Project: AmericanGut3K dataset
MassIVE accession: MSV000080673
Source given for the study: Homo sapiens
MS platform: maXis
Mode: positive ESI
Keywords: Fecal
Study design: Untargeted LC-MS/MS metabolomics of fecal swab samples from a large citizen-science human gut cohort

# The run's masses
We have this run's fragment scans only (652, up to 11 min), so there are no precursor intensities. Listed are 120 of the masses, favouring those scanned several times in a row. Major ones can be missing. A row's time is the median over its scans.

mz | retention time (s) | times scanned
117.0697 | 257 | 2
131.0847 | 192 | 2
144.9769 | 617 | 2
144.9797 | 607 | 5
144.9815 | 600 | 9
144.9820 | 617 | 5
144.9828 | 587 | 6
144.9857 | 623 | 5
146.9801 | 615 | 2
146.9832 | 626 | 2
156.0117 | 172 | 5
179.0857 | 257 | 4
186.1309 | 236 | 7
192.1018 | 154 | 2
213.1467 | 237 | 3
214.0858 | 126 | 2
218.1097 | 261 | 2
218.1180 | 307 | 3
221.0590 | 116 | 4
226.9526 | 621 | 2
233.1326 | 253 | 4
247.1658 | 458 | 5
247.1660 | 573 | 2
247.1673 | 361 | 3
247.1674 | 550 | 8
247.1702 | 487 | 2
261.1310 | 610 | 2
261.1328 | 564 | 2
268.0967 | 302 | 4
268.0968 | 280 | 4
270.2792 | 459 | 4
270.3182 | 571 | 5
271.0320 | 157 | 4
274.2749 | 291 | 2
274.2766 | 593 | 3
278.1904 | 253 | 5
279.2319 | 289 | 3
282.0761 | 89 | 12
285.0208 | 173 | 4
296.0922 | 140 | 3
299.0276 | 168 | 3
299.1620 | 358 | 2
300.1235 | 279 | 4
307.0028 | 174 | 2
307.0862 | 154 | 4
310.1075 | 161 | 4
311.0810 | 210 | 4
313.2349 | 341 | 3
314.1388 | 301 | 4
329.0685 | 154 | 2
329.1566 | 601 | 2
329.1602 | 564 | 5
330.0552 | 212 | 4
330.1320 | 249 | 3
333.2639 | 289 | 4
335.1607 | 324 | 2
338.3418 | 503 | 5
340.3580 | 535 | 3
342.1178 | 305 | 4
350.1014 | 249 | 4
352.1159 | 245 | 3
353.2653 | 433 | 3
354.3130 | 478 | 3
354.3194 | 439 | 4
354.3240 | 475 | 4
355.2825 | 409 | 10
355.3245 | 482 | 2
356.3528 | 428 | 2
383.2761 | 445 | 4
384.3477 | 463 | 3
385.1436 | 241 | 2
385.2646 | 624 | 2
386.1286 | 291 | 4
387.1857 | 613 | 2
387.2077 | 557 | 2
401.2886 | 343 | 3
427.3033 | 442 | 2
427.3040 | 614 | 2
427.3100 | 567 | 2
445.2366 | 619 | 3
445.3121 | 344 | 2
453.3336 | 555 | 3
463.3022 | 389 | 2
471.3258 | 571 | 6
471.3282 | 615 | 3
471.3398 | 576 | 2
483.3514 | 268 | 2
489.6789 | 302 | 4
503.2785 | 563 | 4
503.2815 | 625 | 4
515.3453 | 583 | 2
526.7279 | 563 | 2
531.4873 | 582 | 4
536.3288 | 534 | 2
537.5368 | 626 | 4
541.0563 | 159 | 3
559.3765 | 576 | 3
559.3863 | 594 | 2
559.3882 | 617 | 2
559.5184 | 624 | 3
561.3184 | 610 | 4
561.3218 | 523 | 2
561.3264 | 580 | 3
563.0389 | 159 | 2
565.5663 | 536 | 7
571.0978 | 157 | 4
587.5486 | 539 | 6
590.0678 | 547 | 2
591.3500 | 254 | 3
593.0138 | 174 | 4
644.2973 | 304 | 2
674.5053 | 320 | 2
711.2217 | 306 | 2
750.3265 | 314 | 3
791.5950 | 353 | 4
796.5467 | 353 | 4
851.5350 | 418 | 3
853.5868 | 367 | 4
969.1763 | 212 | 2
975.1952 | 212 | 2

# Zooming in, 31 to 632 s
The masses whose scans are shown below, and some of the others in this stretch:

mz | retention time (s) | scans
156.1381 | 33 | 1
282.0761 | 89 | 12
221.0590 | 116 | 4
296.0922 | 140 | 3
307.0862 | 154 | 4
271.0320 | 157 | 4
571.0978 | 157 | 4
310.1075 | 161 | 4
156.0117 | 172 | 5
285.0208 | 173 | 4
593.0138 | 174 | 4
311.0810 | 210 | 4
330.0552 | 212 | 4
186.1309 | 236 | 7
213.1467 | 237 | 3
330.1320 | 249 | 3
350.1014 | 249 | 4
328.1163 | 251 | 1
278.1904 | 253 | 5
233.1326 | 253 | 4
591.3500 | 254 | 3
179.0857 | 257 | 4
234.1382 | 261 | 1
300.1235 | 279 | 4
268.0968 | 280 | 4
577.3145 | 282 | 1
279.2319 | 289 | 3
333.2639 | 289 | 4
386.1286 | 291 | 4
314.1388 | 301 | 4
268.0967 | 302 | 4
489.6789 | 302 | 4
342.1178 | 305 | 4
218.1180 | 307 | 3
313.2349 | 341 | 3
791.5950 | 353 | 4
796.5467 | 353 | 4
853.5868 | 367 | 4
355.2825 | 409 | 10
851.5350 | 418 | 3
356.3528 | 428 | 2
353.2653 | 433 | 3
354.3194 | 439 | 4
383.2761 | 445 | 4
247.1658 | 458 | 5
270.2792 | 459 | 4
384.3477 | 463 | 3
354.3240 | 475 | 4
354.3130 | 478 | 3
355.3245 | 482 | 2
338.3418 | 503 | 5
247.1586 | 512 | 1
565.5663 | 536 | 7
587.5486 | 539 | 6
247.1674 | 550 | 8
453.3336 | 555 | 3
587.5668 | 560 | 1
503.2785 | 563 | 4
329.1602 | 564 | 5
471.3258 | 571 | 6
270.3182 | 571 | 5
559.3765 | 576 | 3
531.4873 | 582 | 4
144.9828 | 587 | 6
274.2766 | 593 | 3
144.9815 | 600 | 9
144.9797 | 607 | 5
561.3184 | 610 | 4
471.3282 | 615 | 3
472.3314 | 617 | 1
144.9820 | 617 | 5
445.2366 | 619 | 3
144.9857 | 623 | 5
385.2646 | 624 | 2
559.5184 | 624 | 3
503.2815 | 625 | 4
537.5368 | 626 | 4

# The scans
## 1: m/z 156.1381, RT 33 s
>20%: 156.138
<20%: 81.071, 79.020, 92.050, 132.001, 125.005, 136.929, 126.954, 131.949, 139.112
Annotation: Mass differences fit NH3 to 139.112. Composition C9H18NO+; not identified further.

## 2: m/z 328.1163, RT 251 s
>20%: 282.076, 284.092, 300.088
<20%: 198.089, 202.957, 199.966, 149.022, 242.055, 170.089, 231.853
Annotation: Tentative composition C18H18NO5+. This scan alone may not settle the call. Estimated probability 0.73.

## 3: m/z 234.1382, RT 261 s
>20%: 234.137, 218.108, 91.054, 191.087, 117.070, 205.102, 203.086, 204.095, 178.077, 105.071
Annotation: Unassigned.

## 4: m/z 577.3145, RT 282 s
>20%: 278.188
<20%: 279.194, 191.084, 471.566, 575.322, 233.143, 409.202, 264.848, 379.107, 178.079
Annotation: Tentative composition C33H46NaO7+. This ion alone may not settle the call. Estimated probability 0.70.

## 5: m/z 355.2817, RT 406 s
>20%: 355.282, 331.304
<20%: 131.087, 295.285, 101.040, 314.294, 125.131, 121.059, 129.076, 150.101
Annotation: Tentative composition C21H39O4+. This scan alone may not settle the call.

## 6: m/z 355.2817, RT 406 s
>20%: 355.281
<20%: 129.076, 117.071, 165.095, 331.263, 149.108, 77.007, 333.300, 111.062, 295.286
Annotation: Tentative composition C21H39O4+. This scan alone may not settle the call.

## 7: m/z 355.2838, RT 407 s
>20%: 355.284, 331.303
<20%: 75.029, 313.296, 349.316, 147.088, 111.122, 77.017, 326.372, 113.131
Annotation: Composition C21H39O4+; not identified further. This scan alone may not settle the call.

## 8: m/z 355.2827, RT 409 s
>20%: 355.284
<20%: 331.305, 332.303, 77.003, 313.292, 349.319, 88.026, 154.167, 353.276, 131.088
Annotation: Composition C21H39O4+; not identified further. This scan alone may not settle the call.

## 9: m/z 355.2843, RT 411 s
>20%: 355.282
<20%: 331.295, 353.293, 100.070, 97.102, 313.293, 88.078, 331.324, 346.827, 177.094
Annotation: Composition C21H39O4+; not identified further. This scan alone may not settle the call.

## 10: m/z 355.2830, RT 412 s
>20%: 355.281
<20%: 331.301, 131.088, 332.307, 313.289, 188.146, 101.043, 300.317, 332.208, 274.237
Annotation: Composition C21H39O4+; not identified further. This scan alone may not settle the call.

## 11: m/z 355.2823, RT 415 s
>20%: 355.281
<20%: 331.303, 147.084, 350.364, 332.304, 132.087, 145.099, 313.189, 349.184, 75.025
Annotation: Tentative composition C21H39O4+. This scan alone may not settle the call.

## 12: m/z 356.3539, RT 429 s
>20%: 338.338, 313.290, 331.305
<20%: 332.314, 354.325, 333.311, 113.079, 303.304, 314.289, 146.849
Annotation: Tentative composition C22H46NO2+.

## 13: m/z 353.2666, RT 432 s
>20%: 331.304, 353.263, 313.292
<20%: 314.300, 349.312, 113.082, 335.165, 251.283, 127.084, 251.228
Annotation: Tentative composition C19H38NaO4+. This ion alone may not settle the call. Much of the strong signal is not assigned to this ion.

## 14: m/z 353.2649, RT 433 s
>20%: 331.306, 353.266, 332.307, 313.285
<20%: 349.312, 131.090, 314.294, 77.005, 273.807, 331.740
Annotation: Tentative composition C19H38NaO4+. This ion alone may not settle the call. Much of the strong signal is not assigned to this ion.

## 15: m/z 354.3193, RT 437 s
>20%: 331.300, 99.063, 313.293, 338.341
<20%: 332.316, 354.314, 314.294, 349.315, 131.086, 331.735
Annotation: Low-mass fragments fit 131.086 C10H11+.

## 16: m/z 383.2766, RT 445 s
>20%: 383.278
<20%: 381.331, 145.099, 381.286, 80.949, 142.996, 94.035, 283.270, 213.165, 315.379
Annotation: Tentative composition C22H39O5+. This scan alone may not settle the call.

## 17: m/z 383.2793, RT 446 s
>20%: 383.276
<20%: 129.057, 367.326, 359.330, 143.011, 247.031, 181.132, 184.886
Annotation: Tentative composition C22H39O5+.

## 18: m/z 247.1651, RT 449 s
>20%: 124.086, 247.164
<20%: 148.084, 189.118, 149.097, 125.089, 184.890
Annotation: Tentative composition C12H19N6+. This scan alone may not settle the call. Estimated probability 0.88.

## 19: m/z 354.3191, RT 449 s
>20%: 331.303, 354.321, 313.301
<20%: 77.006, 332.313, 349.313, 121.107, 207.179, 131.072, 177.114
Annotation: No confident match or formula.

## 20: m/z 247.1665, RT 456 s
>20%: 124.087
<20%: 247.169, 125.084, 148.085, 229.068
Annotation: Tentative composition C12H19N6+. Estimated probability 0.74.

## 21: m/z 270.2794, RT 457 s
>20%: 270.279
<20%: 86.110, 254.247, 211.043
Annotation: Tentative composition C17H36NO+. Estimated probability 0.89.
Ranked candidates: Capsi-amide, CC(=O)NCCCCCCCCCCCCC(C)C as [M+H]+: 10% | CC[N+](CC)(CC)COC1CC(C)CCC1C(C)C as [M]+: 4% | other: 86%

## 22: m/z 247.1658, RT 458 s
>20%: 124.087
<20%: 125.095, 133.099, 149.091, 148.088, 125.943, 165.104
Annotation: Tentative composition C12H19N6+. This scan alone may not settle the call. Estimated probability 0.79.

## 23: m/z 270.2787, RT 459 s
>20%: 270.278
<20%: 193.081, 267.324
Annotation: Tentative composition C17H36NO+. This scan alone may not settle the call.

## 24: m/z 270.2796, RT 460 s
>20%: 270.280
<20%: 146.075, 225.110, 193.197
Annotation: Tentative composition C17H36NO+.

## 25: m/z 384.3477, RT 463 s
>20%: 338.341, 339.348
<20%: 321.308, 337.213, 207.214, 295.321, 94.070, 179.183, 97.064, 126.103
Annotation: Mass differences fit CH2O2 to 338.341. Ion C23H46NO3+, likely [M+H]+ of C23H45NO3; structure open. Estimated probability 0.81.

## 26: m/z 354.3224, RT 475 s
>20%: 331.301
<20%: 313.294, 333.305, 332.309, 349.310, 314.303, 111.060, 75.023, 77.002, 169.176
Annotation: Unassigned.

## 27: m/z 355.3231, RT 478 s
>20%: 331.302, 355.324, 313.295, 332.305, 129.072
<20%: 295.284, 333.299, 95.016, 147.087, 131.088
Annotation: No annotation.

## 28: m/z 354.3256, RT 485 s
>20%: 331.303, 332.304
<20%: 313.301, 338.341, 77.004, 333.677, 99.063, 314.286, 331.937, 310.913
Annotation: Unknown.

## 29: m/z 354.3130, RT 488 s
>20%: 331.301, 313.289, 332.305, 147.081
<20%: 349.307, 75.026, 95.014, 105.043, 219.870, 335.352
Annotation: Not annotated.

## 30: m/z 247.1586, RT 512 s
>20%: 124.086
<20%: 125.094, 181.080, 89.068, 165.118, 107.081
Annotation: Unknown.

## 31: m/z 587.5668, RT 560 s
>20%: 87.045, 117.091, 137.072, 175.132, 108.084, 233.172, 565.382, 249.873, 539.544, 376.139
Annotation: Low-mass fragments fit 117.091 C6H13O2+, 87.045 C4H7O2+.

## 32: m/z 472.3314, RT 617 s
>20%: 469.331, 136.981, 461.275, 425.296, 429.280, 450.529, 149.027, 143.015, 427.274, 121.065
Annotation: Mass differences fit C2H7N to 427.274. Low-mass fragments fit 121.065 C8H9O+.

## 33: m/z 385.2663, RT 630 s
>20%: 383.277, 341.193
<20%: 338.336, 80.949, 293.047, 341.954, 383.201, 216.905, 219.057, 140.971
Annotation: Tentative composition C27H33N2+. This scan alone may not settle the call.

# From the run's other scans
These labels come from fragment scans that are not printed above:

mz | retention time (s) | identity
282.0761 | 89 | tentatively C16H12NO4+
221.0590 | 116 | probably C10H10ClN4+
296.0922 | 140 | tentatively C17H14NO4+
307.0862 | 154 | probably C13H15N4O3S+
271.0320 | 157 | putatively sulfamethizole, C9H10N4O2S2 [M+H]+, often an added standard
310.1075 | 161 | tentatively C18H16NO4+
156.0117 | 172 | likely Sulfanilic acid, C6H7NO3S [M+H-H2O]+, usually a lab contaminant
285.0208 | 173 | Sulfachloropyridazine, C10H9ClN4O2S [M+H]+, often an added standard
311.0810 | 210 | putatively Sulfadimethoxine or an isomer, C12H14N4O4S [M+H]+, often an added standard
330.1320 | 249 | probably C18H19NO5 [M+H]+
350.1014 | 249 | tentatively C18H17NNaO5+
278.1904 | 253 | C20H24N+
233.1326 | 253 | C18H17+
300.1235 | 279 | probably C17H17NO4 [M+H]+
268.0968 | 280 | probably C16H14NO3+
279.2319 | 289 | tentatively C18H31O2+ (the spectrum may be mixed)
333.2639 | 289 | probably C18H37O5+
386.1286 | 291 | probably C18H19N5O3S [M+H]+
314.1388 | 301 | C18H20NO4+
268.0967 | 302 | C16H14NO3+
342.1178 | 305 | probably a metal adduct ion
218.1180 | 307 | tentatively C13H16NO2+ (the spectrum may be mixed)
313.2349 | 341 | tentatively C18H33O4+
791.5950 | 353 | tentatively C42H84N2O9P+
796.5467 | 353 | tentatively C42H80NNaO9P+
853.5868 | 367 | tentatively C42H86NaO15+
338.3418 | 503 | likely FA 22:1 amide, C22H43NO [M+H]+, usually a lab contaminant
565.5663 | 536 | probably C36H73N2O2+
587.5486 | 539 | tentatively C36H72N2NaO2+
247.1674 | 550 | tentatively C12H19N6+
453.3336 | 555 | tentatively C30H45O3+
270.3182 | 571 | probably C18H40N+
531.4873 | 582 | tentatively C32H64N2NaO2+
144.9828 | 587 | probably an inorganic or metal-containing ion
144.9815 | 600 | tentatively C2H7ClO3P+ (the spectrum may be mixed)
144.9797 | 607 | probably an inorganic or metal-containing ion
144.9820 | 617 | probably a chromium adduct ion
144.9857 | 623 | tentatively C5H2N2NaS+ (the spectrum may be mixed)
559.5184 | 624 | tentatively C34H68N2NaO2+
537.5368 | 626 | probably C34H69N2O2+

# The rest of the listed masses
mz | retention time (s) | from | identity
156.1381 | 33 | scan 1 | probably C9H18NO+
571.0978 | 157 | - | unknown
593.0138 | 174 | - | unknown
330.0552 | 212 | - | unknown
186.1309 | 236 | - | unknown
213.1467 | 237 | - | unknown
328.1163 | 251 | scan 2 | tentatively C18H18NO5+
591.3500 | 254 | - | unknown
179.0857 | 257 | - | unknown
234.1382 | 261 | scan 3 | unknown
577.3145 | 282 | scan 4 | tentatively C33H46NaO7+
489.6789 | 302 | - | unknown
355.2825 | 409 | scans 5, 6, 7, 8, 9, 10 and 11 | tentatively C21H39O4+
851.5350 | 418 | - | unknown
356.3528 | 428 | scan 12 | tentatively C22H46NO2+
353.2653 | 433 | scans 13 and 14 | tentatively C19H38NaO4+ (the spectrum may be mixed)
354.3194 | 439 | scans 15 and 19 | unknown
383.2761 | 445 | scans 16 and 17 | tentatively C22H39O5+
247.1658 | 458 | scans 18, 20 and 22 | tentatively C12H19N6+
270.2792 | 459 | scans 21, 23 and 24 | tentatively C17H36NO+
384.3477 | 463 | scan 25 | probably C23H45NO3 [M+H]+
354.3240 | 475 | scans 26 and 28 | unknown
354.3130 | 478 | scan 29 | unknown
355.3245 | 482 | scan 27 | unknown
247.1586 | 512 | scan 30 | unknown
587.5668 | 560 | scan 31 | unknown
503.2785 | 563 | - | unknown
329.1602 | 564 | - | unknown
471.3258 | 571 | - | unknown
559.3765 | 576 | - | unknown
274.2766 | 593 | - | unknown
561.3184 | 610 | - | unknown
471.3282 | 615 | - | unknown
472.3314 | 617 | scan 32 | unknown
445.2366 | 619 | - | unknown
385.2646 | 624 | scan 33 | tentatively C27H33N2+
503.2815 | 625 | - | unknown